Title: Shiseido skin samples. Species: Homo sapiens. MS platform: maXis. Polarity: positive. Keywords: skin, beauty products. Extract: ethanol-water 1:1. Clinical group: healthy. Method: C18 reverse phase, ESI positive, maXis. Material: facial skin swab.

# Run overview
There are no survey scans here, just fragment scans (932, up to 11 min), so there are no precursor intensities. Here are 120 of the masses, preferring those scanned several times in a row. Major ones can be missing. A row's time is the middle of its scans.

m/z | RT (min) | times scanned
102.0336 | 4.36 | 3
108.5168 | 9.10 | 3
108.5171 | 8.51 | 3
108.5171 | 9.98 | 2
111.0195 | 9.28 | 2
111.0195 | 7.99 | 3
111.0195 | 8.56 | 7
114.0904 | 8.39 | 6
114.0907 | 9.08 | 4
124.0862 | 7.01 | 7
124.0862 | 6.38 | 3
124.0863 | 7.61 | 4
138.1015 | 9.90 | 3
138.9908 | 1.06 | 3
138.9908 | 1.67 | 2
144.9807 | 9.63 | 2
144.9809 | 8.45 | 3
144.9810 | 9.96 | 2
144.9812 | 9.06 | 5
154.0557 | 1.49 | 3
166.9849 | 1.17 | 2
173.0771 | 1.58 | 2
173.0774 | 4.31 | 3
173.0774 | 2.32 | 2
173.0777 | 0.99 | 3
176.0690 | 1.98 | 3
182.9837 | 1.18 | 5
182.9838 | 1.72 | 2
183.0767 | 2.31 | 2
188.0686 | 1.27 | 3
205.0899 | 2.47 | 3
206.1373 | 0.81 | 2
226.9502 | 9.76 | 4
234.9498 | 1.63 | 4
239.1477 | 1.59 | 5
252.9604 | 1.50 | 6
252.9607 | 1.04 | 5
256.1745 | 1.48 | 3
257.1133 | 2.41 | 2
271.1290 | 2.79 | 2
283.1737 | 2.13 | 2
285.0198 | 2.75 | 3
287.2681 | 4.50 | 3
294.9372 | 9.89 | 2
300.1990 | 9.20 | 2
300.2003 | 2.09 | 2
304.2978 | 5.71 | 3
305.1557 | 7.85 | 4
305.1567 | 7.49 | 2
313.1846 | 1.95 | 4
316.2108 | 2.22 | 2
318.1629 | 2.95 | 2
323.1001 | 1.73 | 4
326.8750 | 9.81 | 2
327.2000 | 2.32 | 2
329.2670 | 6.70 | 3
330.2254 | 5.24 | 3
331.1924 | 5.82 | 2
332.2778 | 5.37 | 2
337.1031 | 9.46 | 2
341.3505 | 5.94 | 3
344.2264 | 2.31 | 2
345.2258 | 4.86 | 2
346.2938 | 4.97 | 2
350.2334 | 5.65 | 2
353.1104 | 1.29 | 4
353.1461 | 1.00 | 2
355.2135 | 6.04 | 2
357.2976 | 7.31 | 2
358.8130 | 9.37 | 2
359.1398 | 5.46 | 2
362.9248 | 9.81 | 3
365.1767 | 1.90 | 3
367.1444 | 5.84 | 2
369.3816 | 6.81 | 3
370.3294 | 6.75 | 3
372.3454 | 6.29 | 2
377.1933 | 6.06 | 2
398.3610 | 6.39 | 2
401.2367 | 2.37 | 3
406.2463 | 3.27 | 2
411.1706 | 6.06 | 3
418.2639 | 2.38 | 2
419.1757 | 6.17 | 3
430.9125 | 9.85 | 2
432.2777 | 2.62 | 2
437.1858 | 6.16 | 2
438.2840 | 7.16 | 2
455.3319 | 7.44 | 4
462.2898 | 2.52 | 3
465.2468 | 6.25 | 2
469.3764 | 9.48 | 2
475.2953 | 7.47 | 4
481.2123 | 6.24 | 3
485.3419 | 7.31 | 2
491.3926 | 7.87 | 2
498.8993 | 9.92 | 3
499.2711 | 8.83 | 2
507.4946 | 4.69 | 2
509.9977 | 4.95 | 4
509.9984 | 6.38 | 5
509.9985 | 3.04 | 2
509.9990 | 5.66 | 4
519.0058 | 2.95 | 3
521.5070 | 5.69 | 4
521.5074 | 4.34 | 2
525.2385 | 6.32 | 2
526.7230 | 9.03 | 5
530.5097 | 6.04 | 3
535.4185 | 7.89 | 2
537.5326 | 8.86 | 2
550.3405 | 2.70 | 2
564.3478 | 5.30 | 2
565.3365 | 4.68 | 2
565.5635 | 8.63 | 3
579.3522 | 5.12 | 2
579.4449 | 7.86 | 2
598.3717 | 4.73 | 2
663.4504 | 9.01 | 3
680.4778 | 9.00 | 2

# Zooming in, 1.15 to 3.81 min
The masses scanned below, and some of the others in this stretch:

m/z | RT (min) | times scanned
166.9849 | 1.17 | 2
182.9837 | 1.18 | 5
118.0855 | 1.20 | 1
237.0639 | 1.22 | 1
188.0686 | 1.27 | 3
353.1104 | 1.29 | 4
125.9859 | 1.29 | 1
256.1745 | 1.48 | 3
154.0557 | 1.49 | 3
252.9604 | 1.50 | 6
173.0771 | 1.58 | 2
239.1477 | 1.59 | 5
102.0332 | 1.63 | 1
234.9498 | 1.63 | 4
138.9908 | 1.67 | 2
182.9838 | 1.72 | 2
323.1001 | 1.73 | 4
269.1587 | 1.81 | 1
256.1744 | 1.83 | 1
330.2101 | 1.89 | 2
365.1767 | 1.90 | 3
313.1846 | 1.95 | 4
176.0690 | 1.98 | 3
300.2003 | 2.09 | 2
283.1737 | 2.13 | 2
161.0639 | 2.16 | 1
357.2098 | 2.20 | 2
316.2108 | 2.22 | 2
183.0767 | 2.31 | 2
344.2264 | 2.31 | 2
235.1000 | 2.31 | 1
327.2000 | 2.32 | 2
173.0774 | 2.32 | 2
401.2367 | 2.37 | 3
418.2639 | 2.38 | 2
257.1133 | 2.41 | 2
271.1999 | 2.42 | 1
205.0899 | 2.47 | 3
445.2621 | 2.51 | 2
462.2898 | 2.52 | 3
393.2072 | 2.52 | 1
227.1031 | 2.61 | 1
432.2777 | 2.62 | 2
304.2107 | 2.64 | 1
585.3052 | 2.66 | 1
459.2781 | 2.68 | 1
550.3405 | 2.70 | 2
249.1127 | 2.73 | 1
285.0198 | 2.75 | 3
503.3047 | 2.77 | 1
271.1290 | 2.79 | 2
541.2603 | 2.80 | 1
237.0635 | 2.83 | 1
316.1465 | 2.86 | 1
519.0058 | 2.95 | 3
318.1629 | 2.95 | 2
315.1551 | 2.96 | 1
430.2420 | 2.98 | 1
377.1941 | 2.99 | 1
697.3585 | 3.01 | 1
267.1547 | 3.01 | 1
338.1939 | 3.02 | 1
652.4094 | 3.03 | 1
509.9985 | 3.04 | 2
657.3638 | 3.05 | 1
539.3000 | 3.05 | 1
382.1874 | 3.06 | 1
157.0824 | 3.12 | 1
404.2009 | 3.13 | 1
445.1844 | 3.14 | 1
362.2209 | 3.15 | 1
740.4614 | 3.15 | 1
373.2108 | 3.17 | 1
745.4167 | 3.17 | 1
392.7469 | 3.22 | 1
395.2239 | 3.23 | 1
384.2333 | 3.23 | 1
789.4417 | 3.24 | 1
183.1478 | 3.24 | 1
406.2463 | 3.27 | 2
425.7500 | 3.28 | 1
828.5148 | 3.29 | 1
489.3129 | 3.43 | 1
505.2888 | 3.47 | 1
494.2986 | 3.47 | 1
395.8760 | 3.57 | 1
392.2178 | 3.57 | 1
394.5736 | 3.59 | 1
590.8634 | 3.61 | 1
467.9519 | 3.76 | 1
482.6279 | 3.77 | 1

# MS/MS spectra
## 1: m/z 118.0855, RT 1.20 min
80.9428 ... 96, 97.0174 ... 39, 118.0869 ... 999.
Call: Ion formula C5H12NO2+; adduct and structure open. This scan alone may not settle the call.

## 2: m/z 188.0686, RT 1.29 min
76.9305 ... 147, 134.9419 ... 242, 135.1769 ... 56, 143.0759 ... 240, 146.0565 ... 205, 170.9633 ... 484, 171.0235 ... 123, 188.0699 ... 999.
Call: Tentative composition C11H10NO2+. This scan alone may not settle the call. Some main peaks are unassigned, so the spectrum may be mixed.

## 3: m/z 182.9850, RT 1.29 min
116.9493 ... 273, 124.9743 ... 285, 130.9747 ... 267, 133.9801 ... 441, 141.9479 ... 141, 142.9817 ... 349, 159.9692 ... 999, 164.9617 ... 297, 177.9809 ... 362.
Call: Likely inorganic or metal-containing ion. This scan alone may not settle the call.

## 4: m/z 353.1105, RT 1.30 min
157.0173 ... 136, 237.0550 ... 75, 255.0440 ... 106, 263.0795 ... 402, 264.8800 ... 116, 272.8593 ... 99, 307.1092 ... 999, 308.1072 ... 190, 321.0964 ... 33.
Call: Tentative composition C19H17N2O5+. This scan alone may not settle the call.
Peaks:
  307.1092 C18H15N2O3+ (CH2O2 lost)
  237.0550 C15H9O3+ (C4H8N2O2 lost)

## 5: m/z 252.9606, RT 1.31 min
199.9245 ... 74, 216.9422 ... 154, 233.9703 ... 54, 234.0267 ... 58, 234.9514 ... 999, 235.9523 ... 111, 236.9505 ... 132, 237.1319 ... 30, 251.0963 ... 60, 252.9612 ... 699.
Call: Likely inorganic or metal-containing ion.

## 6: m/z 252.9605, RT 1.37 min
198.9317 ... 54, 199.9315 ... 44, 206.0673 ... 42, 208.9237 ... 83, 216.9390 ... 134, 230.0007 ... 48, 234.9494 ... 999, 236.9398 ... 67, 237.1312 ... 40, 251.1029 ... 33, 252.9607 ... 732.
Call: Likely inorganic or metal-containing ion.

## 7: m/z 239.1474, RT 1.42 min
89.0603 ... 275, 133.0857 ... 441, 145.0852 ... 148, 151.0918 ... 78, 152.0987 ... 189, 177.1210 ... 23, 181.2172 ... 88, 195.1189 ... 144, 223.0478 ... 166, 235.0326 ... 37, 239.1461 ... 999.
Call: [M+H]+ of C10H22O6; best candidate, uncertain: pentaethylene glycol, OCCOCCOCCOCCOCCO.
Peaks:
  145.0852 C7H13O3+
  133.0857 C6H13O3+ (C4H10O3 lost)
  89.0603 C4H9O2+ (C6H14O4 lost)
Structure candidates for C10H22O6 [M+H]+, most likely first:
  pentaethylene glycol, OCCOCCOCCOCCOCCO 55%
  other 45%

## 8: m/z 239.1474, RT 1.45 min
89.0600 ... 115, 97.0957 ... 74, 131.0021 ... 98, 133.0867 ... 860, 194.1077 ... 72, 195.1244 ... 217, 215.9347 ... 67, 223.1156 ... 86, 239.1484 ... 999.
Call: Likely pentaethylene glycol, OCCOCCOCCOCCOCCO (C10H22O6, [M+H]+). Class: Organooxygen compounds. This scan alone may not settle the call.
Peaks:
  239.1484 precursor
  223.1156 C9H19O6+ (CH4 lost)
  195.1244 C8H19O5+ (C2H4O lost)
  133.0867 C6H13O3+ (C4H10O3 lost)
  89.0600 C4H9O2+ (C6H14O4 lost)
Structure candidates for C10H22O6 [M+H]+, most likely first:
  pentaethylene glycol, OCCOCCOCCOCCOCCO 81%
  other 19%

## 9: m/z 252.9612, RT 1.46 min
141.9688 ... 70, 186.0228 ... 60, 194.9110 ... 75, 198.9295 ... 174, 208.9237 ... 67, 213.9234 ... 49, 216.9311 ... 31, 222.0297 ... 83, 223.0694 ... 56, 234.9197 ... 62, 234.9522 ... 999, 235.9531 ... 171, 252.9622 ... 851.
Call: Likely inorganic or metal-containing ion.

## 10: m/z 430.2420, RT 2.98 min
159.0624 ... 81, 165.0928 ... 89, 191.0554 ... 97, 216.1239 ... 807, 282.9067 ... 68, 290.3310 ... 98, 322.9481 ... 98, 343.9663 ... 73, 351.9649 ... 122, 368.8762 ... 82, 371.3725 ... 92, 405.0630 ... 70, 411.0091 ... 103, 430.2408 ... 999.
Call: Likely COC(=O)CCC(=O)OCCN1C(C)(C)CC(OC(=O)CCC(=O)OC)CC1(C)C (C21H35NO8, [M+H]+). This scan alone may not settle the call.
Peaks:
  430.2408 precursor
  216.1239 C10H18NO4+
  191.0554 C7H11O6+
  165.0928 C10H13O2+
Structure candidates for C21H35NO8 [M+H]+, most likely first:
  COC(=O)CCC(=O)OCCN1C(C)(C)CC(OC(=O)CCC(=O)OC)CC1(C)C 71%
  other 29%

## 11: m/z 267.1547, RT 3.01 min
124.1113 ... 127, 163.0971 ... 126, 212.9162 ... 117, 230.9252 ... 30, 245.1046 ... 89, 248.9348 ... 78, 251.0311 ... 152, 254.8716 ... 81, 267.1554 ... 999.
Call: Tentative composition C13H24NaO4+. This scan alone may not settle the call.

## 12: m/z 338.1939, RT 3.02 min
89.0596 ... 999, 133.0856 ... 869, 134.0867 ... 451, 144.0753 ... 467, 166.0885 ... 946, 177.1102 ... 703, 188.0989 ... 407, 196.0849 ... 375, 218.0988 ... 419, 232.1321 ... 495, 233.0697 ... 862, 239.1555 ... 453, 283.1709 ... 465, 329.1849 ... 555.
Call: Small ions: 144.0753 C5H10N3O2+, 89.0596 C4H9O2+. No confident formula. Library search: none.

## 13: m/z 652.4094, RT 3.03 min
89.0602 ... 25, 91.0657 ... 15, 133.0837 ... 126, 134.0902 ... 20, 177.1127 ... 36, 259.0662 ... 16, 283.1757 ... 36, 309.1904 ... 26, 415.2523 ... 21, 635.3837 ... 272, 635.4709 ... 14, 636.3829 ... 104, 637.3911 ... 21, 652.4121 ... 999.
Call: Ion formula C28H62NO15+; adduct and structure open.
Peaks:
  652.4121 precursor
  636.3829 C27H58NO15+ (CH4 lost)
  635.3837 C28H59O15+ (NH3 lost)
  415.2523 C18H39O10+
  309.1904 C14H29O7+
  283.1757 C12H27O7+
  259.0662 C7H15O10+
  177.1127 C8H17O4+
  89.0602 C4H9O2+

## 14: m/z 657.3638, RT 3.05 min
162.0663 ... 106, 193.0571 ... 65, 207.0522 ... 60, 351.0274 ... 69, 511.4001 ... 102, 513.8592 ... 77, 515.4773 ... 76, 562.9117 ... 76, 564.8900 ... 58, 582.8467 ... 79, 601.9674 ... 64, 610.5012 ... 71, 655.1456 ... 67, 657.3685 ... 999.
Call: Tentative composition C28H58NaO15+. Another ion of the same compound would help confirm this.

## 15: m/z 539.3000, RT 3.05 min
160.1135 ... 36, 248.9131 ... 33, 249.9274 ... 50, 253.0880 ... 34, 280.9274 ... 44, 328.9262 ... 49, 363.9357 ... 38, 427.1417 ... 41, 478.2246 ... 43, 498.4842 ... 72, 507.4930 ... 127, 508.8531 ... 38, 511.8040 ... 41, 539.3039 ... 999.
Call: Tentative composition C23H48NaO12+. Another ion of the same compound would help confirm this.

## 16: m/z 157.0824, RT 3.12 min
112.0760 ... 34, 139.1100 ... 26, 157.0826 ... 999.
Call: Tentative composition C6H14NaO3+. Another ion of the same compound would help confirm this.

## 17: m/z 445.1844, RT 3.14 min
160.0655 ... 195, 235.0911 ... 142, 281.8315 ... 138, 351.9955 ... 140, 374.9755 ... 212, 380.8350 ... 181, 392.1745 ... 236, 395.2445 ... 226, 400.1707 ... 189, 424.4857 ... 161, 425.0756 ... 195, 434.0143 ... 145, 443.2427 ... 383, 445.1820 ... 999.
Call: Tentative composition C22H30NaO8+. Another ion of the same compound would help confirm this. Some main peaks are unassigned, so the spectrum may be mixed.

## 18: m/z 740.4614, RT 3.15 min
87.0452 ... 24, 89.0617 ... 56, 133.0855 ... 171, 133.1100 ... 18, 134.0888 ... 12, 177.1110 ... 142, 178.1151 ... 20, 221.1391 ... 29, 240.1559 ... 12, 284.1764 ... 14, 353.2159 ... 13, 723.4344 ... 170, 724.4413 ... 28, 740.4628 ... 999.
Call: Likely HO-PEG16-OH, OCCOCCOCCOCCOCCOCCOCCOCCOCCOCCOCCOCCOCCOCCOCCOCCO (C32H66O17, [M+NH4]+). This scan alone may not settle the call.
Peaks:
  740.4628 precursor
  724.4413 C31H66NO17+ (CH4 lost)
  723.4344 C32H67O17+ (NH3 lost)
  353.2159 C16H33O8+
  221.1391 C10H21O5+
  177.1110 C8H17O4+
  133.0855 C6H13O3+
  87.0452 C4H7O2+
Structure candidates for C32H66O17 [M+NH4]+, most likely first:
  HO-PEG16-OH, OCCOCCOCCOCCOCCOCCOCCOCCOCCOCCOCCOCCOCCOCCOCCOCCO 81%
  other 19%

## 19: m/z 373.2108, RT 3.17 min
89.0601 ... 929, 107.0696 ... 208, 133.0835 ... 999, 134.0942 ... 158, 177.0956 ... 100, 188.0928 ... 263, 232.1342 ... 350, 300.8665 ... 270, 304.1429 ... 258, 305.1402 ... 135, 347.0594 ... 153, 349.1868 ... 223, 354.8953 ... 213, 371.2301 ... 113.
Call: Tentative composition C15H33O10+. This scan alone may not settle the call. Some main peaks are unassigned, so the spectrum may be mixed.

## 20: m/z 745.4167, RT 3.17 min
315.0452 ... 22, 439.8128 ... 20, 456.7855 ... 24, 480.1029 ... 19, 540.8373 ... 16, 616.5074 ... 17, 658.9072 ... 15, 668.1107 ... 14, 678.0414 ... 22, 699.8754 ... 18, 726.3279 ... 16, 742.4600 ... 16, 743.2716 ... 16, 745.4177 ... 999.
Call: Elutes with scan 18, and together they fit one molecule, C32H66O17, as [M+NH4]+ there and [M+Na]+ here. That would make the ion C32H66NaO17+.

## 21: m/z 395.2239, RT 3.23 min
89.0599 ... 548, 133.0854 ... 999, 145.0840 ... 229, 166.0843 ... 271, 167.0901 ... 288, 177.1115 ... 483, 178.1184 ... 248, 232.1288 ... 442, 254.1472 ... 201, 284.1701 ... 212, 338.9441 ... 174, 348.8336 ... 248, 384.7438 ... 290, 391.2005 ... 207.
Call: Tentatively Quisinostat, Cn1cc(CNCC2CCN(c3ncc(C(=O)NO)cn3)CC2)c2ccccc21 or a related isomer (C21H26N6O2, [M+H]+). This scan alone may not settle the call.
Structure candidates for C21H26N6O2 [M+H]+, most likely first:
  Quisinostat, Cn1cc(CNCC2CCN(c3ncc(C(=O)NO)cn3)CC2)c2ccccc21 35%
  other 65%

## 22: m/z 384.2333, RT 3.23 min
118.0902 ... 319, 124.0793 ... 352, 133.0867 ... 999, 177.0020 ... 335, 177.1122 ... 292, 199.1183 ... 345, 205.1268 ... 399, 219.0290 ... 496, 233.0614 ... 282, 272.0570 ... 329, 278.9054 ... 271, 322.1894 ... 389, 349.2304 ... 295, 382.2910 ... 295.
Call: Tentative composition C18H35NNaO6+. Another ion of the same compound would help confirm this. Some main peaks are unassigned, so the spectrum may be mixed.

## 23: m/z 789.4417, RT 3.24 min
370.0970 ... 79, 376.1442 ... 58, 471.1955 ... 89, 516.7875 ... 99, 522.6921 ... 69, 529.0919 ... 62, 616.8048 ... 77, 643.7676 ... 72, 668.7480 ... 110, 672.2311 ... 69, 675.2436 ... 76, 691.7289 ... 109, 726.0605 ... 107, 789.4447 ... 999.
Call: Tentative composition C34H70NaO18+. Another ion of the same compound would help confirm this.

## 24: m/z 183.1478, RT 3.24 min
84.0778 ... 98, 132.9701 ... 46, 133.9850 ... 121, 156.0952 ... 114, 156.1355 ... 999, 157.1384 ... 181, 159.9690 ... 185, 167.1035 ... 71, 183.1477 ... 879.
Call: Ion formula C10H19N2O+; adduct and structure open. This scan alone may not settle the call. Some main peaks are unassigned, so the spectrum may be mixed.

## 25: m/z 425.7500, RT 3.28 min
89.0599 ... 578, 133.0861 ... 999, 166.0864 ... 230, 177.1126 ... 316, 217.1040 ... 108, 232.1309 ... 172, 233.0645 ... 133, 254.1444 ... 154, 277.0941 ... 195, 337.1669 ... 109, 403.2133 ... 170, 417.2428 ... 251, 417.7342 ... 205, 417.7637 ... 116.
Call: Small ions: 89.0599 C4H9O2+. No confident formula. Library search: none.

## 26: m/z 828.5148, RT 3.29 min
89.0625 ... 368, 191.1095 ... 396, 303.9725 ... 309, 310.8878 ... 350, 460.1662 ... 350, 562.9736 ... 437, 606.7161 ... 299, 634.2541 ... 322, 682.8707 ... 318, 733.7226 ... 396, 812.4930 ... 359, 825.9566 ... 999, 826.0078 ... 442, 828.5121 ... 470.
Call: Tentative composition C36H78NO19+. This scan alone may not settle the call. Some main peaks are unassigned, so the spectrum may be mixed.

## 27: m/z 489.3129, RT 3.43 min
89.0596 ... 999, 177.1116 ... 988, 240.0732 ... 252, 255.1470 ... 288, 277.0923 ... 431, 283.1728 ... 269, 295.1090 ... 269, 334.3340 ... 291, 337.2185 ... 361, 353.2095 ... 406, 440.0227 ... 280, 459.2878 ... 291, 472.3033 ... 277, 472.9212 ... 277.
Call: Small ions: 89.0596 C4H9O2+. No confident formula. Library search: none.

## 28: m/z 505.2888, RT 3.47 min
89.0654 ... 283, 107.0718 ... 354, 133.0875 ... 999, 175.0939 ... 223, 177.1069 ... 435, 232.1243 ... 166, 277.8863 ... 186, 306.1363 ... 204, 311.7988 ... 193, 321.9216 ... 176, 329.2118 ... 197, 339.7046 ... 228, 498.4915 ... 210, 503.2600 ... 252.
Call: Tentative composition C21H45O13+. This scan alone may not settle the call. Some main peaks are unassigned, so the spectrum may be mixed.

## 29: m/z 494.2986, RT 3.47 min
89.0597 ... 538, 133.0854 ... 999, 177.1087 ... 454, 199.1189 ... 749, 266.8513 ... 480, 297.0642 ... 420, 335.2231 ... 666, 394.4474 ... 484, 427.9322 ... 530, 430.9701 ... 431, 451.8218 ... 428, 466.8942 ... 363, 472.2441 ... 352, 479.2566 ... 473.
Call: Small ions: 89.0597 C4H9O2+. Candidate ion formulas, none certain: C23H44NO10+ 0.13. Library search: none.

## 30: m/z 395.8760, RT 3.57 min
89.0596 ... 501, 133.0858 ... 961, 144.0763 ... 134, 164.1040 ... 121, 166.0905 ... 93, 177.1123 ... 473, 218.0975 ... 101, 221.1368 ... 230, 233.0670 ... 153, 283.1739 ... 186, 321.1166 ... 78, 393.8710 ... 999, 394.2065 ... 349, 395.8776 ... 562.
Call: Small ions: 89.0596 C4H9O2+. No confident formula. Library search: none.

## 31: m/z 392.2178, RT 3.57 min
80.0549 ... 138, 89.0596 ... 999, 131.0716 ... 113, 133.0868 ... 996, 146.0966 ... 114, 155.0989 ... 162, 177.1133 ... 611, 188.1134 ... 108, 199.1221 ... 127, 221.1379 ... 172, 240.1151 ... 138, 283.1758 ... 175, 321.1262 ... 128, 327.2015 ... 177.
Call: Small ions: 89.0596 C4H9O2+. No confident formula. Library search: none.

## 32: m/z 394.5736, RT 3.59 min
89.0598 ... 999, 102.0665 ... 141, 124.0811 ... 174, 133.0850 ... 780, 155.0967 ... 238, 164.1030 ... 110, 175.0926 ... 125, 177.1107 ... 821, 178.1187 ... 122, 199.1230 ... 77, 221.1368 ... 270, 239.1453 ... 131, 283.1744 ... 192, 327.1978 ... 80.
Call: Small ions: 89.0598 C4H9O2+. No confident formula. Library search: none.

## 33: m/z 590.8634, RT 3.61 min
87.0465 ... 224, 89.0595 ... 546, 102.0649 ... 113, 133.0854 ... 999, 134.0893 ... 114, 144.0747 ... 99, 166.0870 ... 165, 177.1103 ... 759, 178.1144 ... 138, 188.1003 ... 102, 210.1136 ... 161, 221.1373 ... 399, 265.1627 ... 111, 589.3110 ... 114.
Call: Small ions: 89.0595 C4H9O2+. No confident formula. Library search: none.

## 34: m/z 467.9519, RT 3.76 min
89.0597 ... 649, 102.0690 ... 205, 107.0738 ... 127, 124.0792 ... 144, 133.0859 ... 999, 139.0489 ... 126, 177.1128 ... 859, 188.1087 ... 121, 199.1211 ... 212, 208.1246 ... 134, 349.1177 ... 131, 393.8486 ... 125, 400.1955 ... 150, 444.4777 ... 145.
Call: Small ions: 89.0597 C4H9O2+. Candidate ion formulas, none certain: C13H18BrCl2KN3O4+ 0.31. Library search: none.

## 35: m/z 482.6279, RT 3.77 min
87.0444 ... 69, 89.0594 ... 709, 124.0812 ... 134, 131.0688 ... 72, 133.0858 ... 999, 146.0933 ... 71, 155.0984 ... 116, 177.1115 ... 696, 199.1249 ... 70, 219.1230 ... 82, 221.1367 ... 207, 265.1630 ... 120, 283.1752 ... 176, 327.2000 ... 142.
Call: Small ions: 89.0594 C4H9O2+, 87.0444 C4H7O2+. No confident formula. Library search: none.

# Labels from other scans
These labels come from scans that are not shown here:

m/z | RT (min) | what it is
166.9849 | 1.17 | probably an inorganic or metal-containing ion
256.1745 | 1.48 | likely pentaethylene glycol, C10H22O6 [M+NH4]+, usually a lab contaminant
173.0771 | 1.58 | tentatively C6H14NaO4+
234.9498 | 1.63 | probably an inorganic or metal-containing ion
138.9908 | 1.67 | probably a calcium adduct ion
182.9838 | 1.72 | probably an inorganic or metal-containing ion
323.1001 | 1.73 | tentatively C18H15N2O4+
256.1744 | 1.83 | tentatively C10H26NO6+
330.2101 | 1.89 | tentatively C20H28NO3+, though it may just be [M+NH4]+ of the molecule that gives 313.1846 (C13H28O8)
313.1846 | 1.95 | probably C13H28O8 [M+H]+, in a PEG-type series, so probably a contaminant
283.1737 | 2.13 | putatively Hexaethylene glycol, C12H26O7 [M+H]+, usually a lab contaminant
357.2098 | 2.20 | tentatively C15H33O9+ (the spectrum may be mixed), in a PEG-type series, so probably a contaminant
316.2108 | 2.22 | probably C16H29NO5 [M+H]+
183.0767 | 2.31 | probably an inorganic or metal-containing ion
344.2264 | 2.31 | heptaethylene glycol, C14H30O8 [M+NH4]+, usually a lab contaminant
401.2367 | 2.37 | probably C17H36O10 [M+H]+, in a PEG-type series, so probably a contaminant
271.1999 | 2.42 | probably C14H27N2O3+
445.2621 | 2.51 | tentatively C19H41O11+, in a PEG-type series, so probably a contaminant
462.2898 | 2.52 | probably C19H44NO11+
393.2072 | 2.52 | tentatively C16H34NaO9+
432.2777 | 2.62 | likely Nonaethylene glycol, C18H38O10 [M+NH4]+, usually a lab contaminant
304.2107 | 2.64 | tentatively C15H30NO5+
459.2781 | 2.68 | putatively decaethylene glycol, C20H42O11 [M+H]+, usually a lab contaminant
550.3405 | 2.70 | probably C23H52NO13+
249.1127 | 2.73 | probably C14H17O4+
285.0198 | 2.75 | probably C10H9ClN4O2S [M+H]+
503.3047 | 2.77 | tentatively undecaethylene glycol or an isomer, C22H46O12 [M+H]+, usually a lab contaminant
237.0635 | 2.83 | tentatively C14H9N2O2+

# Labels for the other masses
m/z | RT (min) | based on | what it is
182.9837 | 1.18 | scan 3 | probably an inorganic or metal-containing ion
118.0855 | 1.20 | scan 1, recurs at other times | probably C5H12NO2+ (perhaps background, or a peak's tail)
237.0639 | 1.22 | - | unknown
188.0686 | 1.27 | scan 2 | tentatively C11H10NO2+ (the spectrum may be mixed)
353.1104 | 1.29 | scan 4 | tentatively C19H17N2O5+
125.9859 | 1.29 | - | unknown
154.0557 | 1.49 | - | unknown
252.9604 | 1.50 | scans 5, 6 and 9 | probably an inorganic or metal-containing ion
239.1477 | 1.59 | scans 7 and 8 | likely pentaethylene glycol, C10H22O6 [M+H]+, usually a lab contaminant
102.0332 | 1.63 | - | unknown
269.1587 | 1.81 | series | likely a PEG-type polymer or detergent, one of a series with steps of C2H4O
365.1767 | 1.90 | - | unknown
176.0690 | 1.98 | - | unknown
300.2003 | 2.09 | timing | probably [M+NH4]+ of the molecule that gives 283.1737 (putatively Hexaethylene glycol), usually a lab contaminant
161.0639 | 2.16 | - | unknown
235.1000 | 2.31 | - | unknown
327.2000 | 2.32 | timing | probably [M+H]+ of the molecule that gives 344.2264 (heptaethylene glycol), usually a lab contaminant
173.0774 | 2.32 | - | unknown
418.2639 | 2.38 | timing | probably [M+NH4]+ of the molecule that gives 401.2367 (C17H36O10), in a PEG-type series, so probably a contaminant
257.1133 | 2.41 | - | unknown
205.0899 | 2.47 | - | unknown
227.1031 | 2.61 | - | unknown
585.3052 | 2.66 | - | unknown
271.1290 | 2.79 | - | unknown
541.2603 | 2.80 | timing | probably [M+K]+ of the molecule that gives 503.3047 (tentatively undecaethylene glycol or an isomer), usually a lab contaminant
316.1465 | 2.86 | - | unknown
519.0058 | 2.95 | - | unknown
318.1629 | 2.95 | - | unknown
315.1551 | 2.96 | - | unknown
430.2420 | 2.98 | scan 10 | likely COC(=O)CCC(=O)OCCN1C(C)(C)CC(OC(=O)CCC(=O)OC)CC1(C)C, C21H35NO8 [M+H]+, usually a lab contaminant
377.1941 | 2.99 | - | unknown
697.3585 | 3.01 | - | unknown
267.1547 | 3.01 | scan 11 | tentatively C13H24NaO4+
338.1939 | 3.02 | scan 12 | unknown
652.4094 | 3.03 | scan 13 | C28H62NO15+
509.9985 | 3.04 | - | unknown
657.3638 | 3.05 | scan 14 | tentatively C28H58NaO15+
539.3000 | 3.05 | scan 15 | tentatively C23H48NaO12+
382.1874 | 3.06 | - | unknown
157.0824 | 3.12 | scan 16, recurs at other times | tentatively C6H14NaO3+ (perhaps background, or a peak's tail)
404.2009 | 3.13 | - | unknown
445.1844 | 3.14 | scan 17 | tentatively C22H30NaO8+ (the spectrum may be mixed)
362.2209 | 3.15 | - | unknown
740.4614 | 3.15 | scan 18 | likely HO-PEG16-OH, C32H66O17 [M+NH4]+, usually a lab contaminant
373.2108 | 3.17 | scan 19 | tentatively C15H33O10+ (the spectrum may be mixed)
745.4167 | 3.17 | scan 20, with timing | probably [M+Na]+ of the molecule that gives 740.4614 (likely HO-PEG16-OH), usually a lab contaminant
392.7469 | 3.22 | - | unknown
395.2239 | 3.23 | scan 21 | tentatively Quisinostat or an isomer, C21H26N6O2 [M+H]+
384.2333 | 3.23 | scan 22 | tentatively C18H35NNaO6+ (the spectrum may be mixed)
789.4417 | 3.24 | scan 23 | tentatively C34H70NaO18+
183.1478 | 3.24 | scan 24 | probably C10H19N2O+ (the spectrum may be mixed)
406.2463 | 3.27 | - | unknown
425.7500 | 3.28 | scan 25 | unknown
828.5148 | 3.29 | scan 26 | tentatively C36H78NO19+ (the spectrum may be mixed)
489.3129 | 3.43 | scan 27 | unknown
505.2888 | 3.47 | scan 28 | tentatively C21H45O13+ (the spectrum may be mixed)
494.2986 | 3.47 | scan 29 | unknown
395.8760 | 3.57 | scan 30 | unknown
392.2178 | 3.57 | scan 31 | unknown
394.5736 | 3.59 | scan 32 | unknown
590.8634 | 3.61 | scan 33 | unknown
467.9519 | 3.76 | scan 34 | unknown
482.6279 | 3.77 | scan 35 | unknown

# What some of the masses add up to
- At 2.13 min, 2 masses probably come from one molecule, putatively Hexaethylene glycol (C12H26O7), usually a lab contaminant: 283.1737 [M+H]+ and 300.2003 [M+NH4]+.
- At 2.31 min, 2 masses probably come from one molecule, heptaethylene glycol (C14H30O8), usually a lab contaminant: 344.2264 [M+NH4]+ and 327.2000 [M+H]+.
- At 2.37 min, 2 masses probably come from one molecule, C17H36O10, in a PEG-type series, so probably a contaminant: 401.2367 [M+H]+ and 418.2639 [M+NH4]+.
- At 2.77 min, 2 masses probably come from one molecule, tentatively undecaethylene glycol or an isomer (C22H46O12), usually a lab contaminant: 503.3047 [M+H]+ and 541.2603 [M+K]+.
- At 3.15 min, 2 masses probably come from one molecule, likely HO-PEG16-OH (C32H66O17), usually a lab contaminant: 740.4614 [M+NH4]+ and 745.4167 [M+Na]+.